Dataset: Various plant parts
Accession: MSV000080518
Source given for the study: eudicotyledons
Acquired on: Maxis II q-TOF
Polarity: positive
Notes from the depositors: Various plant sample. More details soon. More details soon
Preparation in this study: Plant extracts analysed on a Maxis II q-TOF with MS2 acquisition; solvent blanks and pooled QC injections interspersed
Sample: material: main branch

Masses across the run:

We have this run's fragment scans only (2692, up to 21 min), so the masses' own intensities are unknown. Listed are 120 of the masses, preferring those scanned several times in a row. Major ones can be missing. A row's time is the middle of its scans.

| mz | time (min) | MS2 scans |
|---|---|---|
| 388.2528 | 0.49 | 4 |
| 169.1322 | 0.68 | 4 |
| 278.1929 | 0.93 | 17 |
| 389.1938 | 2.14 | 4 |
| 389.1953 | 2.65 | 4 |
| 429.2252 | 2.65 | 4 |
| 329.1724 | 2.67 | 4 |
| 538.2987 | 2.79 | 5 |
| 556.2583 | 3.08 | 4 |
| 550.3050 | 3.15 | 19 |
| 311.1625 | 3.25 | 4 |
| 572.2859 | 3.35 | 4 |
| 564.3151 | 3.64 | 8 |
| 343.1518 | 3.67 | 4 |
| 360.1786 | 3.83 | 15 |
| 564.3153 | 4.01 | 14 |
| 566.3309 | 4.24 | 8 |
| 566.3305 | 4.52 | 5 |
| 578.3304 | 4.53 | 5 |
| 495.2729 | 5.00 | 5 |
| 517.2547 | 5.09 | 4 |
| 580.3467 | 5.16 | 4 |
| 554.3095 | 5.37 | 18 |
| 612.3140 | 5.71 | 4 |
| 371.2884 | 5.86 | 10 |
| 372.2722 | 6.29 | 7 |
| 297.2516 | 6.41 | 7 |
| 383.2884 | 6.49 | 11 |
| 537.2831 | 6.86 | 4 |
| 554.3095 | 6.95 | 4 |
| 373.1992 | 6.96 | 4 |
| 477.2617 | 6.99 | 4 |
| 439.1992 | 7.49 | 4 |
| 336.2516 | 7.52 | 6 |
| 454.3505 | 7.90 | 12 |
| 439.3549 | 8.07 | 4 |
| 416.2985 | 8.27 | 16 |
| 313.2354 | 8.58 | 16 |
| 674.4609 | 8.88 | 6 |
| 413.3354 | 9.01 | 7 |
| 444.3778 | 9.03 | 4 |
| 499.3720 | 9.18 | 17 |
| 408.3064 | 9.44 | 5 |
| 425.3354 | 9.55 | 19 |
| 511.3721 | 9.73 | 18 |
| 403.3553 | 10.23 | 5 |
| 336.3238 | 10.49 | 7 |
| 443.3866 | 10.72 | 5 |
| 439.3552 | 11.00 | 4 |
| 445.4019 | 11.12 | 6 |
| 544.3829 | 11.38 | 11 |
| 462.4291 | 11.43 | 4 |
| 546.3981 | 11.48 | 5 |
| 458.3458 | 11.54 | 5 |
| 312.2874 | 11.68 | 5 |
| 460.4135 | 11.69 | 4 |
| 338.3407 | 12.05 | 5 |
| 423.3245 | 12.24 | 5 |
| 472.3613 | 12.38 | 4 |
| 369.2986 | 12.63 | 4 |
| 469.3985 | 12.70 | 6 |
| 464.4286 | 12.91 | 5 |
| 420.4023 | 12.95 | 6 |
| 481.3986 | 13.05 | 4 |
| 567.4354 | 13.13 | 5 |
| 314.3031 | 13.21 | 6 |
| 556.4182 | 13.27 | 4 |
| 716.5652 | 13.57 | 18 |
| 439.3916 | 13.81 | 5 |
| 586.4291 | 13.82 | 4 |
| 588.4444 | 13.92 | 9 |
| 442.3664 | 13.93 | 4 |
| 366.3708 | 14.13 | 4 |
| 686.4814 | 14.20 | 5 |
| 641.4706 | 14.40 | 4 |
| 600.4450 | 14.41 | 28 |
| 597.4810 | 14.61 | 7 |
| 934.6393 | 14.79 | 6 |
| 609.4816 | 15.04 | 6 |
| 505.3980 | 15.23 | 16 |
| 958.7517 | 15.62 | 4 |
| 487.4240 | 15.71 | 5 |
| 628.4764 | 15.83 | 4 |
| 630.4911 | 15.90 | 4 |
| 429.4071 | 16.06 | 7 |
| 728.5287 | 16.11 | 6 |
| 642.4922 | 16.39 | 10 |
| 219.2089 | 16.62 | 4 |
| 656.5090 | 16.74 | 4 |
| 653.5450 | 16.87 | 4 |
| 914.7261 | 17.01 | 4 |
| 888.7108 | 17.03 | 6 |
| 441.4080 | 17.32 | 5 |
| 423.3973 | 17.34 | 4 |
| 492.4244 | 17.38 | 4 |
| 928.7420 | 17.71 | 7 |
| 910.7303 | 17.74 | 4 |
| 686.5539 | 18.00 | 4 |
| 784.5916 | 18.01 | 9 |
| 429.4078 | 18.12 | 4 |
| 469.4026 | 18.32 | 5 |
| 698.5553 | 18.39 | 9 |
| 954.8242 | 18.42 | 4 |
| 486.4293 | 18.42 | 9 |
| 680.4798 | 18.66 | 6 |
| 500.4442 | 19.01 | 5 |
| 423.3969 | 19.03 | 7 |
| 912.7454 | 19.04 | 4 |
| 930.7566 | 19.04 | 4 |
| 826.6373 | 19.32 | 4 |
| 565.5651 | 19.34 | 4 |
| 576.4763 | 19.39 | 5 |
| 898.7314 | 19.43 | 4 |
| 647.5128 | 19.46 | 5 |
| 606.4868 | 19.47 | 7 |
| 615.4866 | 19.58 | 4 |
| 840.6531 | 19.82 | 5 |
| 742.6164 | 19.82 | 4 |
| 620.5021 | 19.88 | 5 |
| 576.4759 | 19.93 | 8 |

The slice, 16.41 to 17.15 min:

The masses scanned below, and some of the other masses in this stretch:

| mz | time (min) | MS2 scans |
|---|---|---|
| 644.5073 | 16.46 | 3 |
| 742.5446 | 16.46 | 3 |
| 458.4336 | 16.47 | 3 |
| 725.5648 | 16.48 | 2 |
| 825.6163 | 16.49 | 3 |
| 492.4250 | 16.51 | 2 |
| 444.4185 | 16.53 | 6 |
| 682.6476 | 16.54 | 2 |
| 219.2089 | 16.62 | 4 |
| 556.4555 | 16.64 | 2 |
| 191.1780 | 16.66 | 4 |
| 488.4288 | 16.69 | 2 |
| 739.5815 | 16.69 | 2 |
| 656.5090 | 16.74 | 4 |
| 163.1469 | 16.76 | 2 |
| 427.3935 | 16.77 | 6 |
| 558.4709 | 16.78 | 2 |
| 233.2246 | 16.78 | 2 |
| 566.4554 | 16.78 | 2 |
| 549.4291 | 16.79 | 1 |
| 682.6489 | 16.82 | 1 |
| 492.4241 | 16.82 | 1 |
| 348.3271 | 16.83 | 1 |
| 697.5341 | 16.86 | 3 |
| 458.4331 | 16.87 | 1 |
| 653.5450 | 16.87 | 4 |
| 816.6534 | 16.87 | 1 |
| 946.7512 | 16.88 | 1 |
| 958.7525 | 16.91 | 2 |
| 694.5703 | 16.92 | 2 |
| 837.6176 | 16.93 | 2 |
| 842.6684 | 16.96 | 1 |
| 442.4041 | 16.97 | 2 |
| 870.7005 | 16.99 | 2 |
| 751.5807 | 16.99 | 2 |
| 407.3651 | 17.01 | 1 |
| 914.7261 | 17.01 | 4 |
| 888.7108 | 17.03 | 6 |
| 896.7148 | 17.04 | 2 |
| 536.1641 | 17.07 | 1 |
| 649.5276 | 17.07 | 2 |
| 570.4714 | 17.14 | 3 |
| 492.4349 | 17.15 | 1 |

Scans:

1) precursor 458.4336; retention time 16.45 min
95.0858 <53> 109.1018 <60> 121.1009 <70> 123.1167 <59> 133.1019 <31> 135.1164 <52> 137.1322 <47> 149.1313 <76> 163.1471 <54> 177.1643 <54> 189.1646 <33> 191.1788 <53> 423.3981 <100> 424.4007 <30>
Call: Likely formula C31H52O ([M+NH4]+, ion C31H56NO+).
Assigned peaks: 95.0858 = C7H11+; 109.1018 = C8H13+; 121.1009 = C9H13+; 123.1167 = C9H15+; 133.1019 = C10H13+; 135.1164 = C10H15+; 137.1322 = C10H17+; 149.1313 = C11H17+; 163.1471 = C12H19+; 177.1643 = C13H21+; 189.1646 = C14H21+; 191.1788 = C14H23+; 423.3981 = C31H51+

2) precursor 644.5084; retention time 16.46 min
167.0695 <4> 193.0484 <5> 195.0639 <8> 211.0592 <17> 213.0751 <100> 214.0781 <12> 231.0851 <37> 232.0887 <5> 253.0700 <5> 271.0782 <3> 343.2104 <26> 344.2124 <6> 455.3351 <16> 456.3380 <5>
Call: Likely formula C36H66O8 ([M+NH4]+, ion C36H70NO8+).
Assigned peaks: 193.0484 = C10H9O4+; 195.0639 = C10H11O4+; 211.0592 = C10H11O5+; 213.0751 = C10H13O5+; 231.0851 = C10H15O6+; 253.0700 = C12H13O6+; 343.2104 = C18H31O6+; 455.3351 = C26H47O6+

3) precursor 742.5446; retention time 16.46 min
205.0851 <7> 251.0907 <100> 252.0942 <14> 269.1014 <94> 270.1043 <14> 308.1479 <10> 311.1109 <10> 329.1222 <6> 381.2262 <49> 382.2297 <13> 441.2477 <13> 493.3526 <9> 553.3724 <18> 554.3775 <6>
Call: Best ion formula, uncertain: C41H77NO8P+. A better scan would help confirm this.

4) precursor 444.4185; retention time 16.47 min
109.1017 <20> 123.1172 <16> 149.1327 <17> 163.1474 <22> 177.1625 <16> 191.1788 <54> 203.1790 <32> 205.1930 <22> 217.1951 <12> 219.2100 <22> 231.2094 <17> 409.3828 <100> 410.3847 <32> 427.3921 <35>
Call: Likely formula C30H50O ([M+NH4]+, ion C30H54NO+).
Assigned peaks: 109.1017 = C8H13+; 123.1172 = C9H15+; 149.1327 = C11H17+; 163.1474 = C12H19+; 177.1625 = C13H21+; 191.1788 = C14H23+; 203.1790 = C15H23+; 205.1930 = C15H25+; 217.1951 = C16H25+; 219.2100 = C16H27+; 231.2094 = C17H27+; 409.3828 = C30H49+; 427.3921 = C30H51O+
Possible structures for C30H50O [M+NH4]+ (probability): 0.22 beta-amyrin, CC1(C)CCC2(C)CCC3(C)C(=CCC4C5(C)CCC(O)C(C)(C)C5CCC43C)C2C1; 0.04 CC(C)C1=C2CCC3(C)C(CCC4C5(C)CCC(O)C(C)(C)C5CCC43C)C2(C)CC1; 0.74 other

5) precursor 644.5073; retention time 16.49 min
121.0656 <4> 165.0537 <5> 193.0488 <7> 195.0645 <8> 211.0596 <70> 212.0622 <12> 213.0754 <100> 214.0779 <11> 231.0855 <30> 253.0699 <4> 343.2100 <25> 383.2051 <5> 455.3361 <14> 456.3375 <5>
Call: Best ion formula, uncertain: C36H70NO8+.
Assigned peaks: 121.0656 = C8H9O+; 165.0537 = C9H9O3+; 193.0488 = C10H9O4+; 195.0645 = C10H11O4+; 211.0596 = C10H11O5+; 213.0754 = C10H13O5+; 231.0855 = C10H15O6+; 343.2100 = C18H31O6+; 455.3361 = C26H47O6+

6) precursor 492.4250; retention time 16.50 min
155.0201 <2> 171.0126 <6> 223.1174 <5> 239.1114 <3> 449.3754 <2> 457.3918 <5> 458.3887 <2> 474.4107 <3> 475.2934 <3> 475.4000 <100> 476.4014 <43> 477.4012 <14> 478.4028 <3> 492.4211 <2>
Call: Neutral losses: NH3 to 475.4000. Ranked ion formulas (unconfirmed): C27H58NO6+ 0.85. If C27H58NO6+: assigned ions: 475.4000 C27H55O6+, 457.3918 C27H53O5+, 223.1174 C9H19O6+. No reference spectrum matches.

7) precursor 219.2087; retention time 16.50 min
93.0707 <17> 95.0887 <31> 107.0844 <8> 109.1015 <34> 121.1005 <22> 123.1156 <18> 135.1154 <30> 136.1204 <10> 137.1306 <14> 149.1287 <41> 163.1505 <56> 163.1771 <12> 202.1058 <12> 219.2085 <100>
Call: Ion formula C16H27+; adduct and structure open. A better scan would help confirm this.

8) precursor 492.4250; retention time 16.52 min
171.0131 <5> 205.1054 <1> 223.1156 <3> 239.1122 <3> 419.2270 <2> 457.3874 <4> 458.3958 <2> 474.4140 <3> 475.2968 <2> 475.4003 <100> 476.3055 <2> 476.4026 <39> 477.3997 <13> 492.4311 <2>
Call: Neutral losses: NH3 to 475.4003. Ranked ion formulas (unconfirmed): C27H58NO6+ 0.87. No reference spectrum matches.

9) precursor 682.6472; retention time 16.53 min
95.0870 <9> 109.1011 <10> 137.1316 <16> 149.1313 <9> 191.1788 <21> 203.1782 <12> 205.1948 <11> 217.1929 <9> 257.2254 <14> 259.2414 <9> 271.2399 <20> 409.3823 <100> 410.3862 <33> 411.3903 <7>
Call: Likely formula C46H80O2 ([M+NH4]+, ion C46H84NO2+). A better scan would help confirm this.
Assigned peaks: 95.0870 = C7H11+; 109.1011 = C8H13+; 137.1316 = C10H17+; 149.1313 = C11H17+; 191.1788 = C14H23+; 203.1782 = C15H23+; 205.1948 = C15H25+; 217.1929 = C16H25+; 257.2254 = C19H29+; 259.2414 = C19H31+; 271.2399 = C20H31+; 409.3823 = C30H49+

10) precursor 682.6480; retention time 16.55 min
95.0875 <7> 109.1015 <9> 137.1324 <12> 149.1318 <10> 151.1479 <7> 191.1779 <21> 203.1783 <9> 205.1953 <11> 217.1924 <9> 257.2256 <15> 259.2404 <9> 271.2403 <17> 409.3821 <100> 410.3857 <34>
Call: Likely formula C46H80O2 ([M+NH4]+, ion C46H84NO2+). A better scan would help confirm this.
Assigned peaks: 109.1015 = C8H13+; 137.1324 = C10H17+; 149.1318 = C11H17+; 151.1479 = C11H19+; 191.1779 = C14H23+; 203.1783 = C15H23+; 205.1953 = C15H25+; 217.1924 = C16H25+; 257.2256 = C19H29+; 259.2404 = C19H31+; 271.2403 = C20H31+; 409.3821 = C30H49+

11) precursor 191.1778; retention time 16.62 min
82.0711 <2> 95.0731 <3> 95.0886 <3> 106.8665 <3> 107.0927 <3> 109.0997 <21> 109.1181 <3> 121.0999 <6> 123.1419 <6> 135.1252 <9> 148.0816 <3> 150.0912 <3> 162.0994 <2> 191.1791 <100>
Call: Ion formula C14H23+; adduct and structure open. A better scan would help confirm this.

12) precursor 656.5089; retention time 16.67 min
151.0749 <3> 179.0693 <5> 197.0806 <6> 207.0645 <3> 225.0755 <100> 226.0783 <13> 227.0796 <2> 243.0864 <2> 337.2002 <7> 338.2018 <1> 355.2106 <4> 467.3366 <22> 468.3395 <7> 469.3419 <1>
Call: Likely formula C37H66O8 ([M+NH4]+, ion C37H70NO8+). A better scan would help confirm this.
Assigned peaks: 179.0693 = C10H11O3+; 197.0806 = C10H13O4+; 225.0755 = C11H13O5+; 337.2002 = C19H29O5+; 355.2106 = C19H31O6+; 467.3366 = C27H47O6+

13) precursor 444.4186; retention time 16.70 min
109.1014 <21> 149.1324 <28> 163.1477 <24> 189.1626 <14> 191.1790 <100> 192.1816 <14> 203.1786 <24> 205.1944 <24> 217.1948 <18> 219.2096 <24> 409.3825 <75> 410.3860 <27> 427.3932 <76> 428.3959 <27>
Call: Ion formula C30H54NO+; adduct and structure open. A better scan would help confirm this.
Assigned peaks: 109.1014 = C8H13+; 149.1324 = C11H17+; 163.1477 = C12H19+; 189.1626 = C14H21+; 191.1790 = C14H23+; 203.1786 = C15H23+; 205.1944 = C15H25+; 217.1948 = C16H25+; 219.2096 = C16H27+; 409.3825 = C30H49+; 427.3932 = C30H51O+

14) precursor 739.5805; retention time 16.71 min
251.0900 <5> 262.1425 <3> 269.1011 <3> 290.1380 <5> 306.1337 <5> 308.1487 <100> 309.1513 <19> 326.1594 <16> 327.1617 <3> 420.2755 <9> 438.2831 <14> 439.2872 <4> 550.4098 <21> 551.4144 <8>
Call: Ranked ion formulas (unconfirmed): C42H79N2O8+ 0.14. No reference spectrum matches.

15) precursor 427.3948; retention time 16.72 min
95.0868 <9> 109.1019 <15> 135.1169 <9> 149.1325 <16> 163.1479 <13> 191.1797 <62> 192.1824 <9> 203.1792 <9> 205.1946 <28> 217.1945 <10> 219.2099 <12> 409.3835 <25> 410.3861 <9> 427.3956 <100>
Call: Ion formula C30H51O+; adduct and structure open. A better scan would help confirm this.
Assigned peaks: 95.0868 = C7H11+; 109.1019 = C8H13+; 135.1169 = C10H15+; 149.1325 = C11H17+; 163.1479 = C12H19+; 191.1797 = C14H23+; 203.1792 = C15H23+; 205.1946 = C15H25+; 217.1945 = C16H25+; 219.2099 = C16H27+; 409.3835 = C30H49+; 427.3956 = precursor

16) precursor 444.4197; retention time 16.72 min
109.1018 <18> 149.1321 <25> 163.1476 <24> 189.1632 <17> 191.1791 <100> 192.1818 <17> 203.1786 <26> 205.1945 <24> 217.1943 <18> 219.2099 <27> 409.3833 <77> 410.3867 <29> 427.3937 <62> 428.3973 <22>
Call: Ion formula C30H54NO+; adduct and structure open. A better scan would help confirm this.
Assigned peaks: 109.1018 = C8H13+; 149.1321 = C11H17+; 163.1476 = C12H19+; 189.1632 = C14H21+; 191.1791 = C14H23+; 203.1786 = C15H23+; 205.1945 = C15H25+; 217.1943 = C16H25+; 219.2099 = C16H27+; 409.3833 = C30H49+; 427.3937 = C30H51O+

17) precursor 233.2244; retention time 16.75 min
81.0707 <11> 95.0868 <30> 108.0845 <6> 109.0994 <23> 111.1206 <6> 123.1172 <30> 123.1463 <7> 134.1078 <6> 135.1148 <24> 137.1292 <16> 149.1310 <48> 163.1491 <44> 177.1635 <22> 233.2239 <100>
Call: Best ion formula, uncertain: C17H29+.
Assigned peaks: 81.0707 = C6H9+; 95.0868 = C7H11+; 109.0994 = C8H13+; 123.1172 = C9H15+; 135.1148 = C10H15+; 149.1310 = C11H17+; 163.1491 = C12H19+; 177.1635 = C13H21+; 233.2239 = precursor

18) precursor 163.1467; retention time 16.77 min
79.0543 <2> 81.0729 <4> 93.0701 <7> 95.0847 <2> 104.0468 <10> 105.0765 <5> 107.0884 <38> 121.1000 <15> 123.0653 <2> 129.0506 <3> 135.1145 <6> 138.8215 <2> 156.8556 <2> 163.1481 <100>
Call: Best ion formula, uncertain: C12H19+. A better scan would help confirm this.

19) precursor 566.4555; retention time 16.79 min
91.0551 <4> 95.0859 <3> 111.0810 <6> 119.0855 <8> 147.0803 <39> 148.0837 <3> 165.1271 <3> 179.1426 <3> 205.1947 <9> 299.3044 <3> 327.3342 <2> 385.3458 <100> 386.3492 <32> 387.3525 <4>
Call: Ranked ion formulas (unconfirmed): C32H60N3O5+ 0.20. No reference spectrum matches.

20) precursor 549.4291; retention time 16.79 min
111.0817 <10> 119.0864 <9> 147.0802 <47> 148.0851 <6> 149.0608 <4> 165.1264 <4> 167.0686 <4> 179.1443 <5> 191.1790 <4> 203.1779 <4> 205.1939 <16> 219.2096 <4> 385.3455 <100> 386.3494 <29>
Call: Ranked ion formulas (unconfirmed): C37H57O3+ 0.56; C32H57N2O5+ 0.11. If C37H57O3+: assigned product ions: 385.3455 C27H45O+, 205.1939 C15H25+, 203.1779 C15H23+, 191.1790 C14H23+, 179.1443 C12H19O+, 167.0686 C9H11O3+, 149.0608 C9H9O2+, 147.0802 C10H11O+, 119.0864 C9H11+, 111.0817 C7H11O+. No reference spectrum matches.

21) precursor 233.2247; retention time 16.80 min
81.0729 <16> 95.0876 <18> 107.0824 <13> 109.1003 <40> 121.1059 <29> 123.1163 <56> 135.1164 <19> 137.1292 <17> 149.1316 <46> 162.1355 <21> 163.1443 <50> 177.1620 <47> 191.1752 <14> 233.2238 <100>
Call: Ion formula C17H29+; adduct and structure open. A better scan would help confirm this.

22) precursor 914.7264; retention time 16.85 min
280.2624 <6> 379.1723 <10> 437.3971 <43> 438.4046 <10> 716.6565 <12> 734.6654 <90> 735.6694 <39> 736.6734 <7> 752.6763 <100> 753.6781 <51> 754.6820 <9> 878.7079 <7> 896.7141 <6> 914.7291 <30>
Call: Neutral losses: C6H10O5 to 752.6763, C6H12O6 to 734.6654. Formula: undetermined. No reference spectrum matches.

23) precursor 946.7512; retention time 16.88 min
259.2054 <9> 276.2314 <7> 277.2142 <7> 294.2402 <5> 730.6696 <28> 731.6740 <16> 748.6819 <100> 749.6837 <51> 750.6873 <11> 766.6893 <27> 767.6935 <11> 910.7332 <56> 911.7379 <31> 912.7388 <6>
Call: Neutral losses: 2 H2O to 910.7332, C6H12O6 to 766.6893. Formula: undetermined. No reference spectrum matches.

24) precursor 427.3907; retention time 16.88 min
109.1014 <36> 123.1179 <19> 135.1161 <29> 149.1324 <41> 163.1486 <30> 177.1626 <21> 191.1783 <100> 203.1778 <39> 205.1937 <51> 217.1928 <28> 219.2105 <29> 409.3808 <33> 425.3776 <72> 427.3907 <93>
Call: Likely formula C30H50O ([M+H]+, ion C30H51O+).
Assigned peaks: 109.1014 = C8H13+; 123.1179 = C9H15+; 135.1161 = C10H15+; 149.1324 = C11H17+; 163.1486 = C12H19+; 177.1626 = C13H21+; 191.1783 = C14H23+; 203.1778 = C15H23+; 205.1937 = C15H25+; 217.1928 = C16H25+; 219.2105 = C16H27+; 409.3808 = C30H49+; 427.3907 = precursor

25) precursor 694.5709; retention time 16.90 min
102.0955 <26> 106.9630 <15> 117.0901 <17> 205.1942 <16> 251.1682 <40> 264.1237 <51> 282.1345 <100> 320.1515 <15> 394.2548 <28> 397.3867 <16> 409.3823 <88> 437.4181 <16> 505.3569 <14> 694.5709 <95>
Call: Formula: undetermined. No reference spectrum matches.

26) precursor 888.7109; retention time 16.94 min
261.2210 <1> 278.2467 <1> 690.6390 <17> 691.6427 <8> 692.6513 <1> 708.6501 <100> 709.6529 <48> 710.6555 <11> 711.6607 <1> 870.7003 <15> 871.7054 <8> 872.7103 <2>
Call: Likely the lipid HexCer 44:1;O5 (C50H97NO11, [M+H]+).
Assigned peaks: 690.6390 = C44H84NO4+; 708.6501 = C44H86NO5+; 870.7003 = C50H96NO10+

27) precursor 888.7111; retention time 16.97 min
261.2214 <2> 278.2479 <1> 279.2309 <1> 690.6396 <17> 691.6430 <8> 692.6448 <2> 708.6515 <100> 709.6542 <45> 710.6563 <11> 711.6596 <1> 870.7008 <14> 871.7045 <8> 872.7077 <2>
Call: Likely the lipid HexCer 44:1;O5 (C50H97NO11, [M+H]+).
Assigned peaks: 690.6396 = C44H84NO4+; 708.6515 = C44H86NO5+; 870.7008 = C50H96NO10+

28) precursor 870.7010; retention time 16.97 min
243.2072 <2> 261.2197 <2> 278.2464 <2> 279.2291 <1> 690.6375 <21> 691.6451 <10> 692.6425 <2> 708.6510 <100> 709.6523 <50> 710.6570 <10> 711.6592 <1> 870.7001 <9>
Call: Appears at about the same time as scan 26, and together they fit one molecule, C50H97NO11, as [M+H]+ there and [M+H-H2O]+ here. That would make the ion C50H96NO10+.
Assigned peaks: 690.6375 = C44H84NO4+; 708.6510 = C44H86NO5+; 870.7001 = precursor

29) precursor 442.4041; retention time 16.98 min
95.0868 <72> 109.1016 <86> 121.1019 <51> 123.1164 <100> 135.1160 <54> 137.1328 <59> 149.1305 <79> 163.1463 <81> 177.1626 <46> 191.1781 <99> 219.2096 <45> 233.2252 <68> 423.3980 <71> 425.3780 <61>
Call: Ion formula C30H52NO+; adduct and structure open. Likely class: Prenol lipids.
Assigned peaks: 95.0868 = C7H11+; 109.1016 = C8H13+; 121.1019 = C9H13+; 123.1164 = C9H15+; 135.1160 = C10H15+; 137.1328 = C10H17+; 149.1305 = C11H17+; 163.1463 = C12H19+; 177.1626 = C13H21+; 191.1781 = C14H23+; 219.2096 = C16H27+; 233.2252 = C17H29+; 425.3780 = C30H49O+

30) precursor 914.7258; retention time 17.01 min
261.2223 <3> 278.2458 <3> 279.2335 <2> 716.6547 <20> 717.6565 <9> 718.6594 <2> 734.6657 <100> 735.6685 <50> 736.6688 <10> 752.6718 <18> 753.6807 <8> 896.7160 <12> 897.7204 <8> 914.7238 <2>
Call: Neutral losses: H2O to 896.7160, C6H10O5 to 752.6718, C6H12O6 to 734.6657. Formula: undetermined. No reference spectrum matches.

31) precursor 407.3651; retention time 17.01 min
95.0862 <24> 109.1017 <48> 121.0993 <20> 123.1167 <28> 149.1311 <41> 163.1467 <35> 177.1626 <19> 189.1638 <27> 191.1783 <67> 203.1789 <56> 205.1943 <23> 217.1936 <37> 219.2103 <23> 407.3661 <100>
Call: Ion formula C30H47+; adduct and structure open.
Assigned peaks: 95.0862 = C7H11+; 109.1017 = C8H13+; 121.0993 = C9H13+; 123.1167 = C9H15+; 149.1311 = C11H17+; 163.1467 = C12H19+; 177.1626 = C13H21+; 189.1638 = C14H21+; 191.1783 = C14H23+; 203.1789 = C15H23+; 205.1943 = C15H25+; 217.1936 = C16H25+; 219.2103 = C16H27+; 407.3661 = precursor

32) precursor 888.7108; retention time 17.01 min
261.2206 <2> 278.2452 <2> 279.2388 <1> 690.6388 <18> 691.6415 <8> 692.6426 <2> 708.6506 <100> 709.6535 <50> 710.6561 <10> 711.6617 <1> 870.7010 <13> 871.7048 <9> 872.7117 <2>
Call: Likely the lipid HexCer 44:1;O5 (C50H97NO11, [M+H]+).
Assigned peaks: 690.6388 = C44H84NO4+; 708.6506 = C44H86NO5+; 870.7010 = C50H96NO10+

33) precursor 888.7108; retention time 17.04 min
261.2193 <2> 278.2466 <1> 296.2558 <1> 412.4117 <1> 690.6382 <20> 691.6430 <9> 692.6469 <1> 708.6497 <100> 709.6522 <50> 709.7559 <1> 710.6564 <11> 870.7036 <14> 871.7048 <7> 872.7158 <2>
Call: Likely the lipid HexCer 44:1;O5 (C50H97NO11, [M+H]+).
Assigned peaks: 690.6382 = C44H84NO4+; 708.6497 = C44H86NO5+; 870.7036 = C50H96NO10+

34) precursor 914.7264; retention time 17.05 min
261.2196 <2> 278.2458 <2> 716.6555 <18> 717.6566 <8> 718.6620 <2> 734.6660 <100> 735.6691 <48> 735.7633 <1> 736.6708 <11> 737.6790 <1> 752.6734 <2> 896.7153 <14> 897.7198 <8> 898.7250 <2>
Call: Neutral losses: H2O to 896.7153, C6H12O6 to 734.6660. Formula: undetermined. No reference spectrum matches.

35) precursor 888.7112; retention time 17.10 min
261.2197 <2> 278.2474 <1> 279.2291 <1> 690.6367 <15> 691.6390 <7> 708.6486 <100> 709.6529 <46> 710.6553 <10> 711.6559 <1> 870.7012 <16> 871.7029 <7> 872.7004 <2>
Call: Likely the lipid HexCer 44:1;O5 (C50H97NO11, [M+H]+).
Assigned peaks: 690.6367 = C44H84NO4+; 708.6486 = C44H86NO5+; 870.7012 = C50H96NO10+

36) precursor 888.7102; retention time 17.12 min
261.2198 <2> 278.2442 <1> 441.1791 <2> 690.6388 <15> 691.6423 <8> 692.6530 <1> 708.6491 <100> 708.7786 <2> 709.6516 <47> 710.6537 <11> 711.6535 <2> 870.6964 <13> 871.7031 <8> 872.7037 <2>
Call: Likely the lipid HexCer 44:1;O5 (C50H97NO11, [M+H]+).
Assigned peaks: 690.6388 = C44H84NO4+; 691.6423 = C48H83O2+; 708.6491 = C44H86NO5+; 870.6964 = C50H96NO10+

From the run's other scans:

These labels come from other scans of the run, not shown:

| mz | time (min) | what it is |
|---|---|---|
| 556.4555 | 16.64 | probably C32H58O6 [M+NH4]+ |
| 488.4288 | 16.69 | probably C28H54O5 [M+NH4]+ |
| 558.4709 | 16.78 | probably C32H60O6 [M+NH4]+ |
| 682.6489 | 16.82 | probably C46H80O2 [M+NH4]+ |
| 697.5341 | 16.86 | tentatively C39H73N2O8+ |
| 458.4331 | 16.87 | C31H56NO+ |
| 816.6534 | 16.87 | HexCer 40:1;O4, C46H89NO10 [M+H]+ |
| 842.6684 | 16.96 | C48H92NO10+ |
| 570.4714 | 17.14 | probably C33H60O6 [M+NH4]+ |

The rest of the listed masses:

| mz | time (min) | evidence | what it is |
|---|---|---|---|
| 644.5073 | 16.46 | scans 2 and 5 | probably C36H66O8 [M+NH4]+ |
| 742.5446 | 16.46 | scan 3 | tentatively C41H77NO8P+ |
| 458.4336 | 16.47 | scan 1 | probably C31H52O [M+NH4]+ |
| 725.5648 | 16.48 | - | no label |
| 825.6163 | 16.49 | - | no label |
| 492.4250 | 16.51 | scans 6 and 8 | no label |
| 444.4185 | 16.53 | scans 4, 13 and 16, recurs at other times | probably C30H50O [M+NH4]+ (perhaps background, or a peak's tail) |
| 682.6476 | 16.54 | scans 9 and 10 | probably C46H80O2 [M+NH4]+ |
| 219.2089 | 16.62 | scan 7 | probably C16H27+ |
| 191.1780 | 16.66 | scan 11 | probably C14H23+ |
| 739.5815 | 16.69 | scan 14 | no label |
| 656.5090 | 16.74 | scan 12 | probably C37H66O8 [M+NH4]+ |
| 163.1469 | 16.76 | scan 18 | tentatively C12H19+ |
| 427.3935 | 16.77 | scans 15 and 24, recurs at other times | probably C30H50O [M+H]+ (perhaps background, or a peak's tail) |
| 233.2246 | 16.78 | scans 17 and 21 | tentatively C17H29+ |
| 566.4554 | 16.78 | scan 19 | no label |
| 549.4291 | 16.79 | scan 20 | no label |
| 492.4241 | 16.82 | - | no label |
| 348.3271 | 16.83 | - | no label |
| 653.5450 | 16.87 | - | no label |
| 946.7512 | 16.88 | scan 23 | no label |
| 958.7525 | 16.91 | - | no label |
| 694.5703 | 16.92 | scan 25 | no label |
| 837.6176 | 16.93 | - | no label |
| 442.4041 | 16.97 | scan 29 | C30H52NO+ |
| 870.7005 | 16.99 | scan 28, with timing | probably [M+H-H2O]+ of the molecule that gives 888.7108 (likely HexCer 44:1;O5) |
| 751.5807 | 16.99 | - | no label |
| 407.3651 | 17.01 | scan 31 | C30H47+ |
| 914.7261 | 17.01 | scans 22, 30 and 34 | no label |
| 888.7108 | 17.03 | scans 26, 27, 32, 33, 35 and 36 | likely HexCer 44:1;O5, C50H97NO11 [M+H]+ |
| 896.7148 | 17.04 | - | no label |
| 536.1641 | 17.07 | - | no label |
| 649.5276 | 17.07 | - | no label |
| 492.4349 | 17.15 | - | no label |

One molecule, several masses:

- At 17.03 min, 2 masses probably come from one molecule, likely HexCer 44:1;O5 (C50H97NO11): 888.7108 [M+H]+ and 870.7005 [M+H-H2O]+.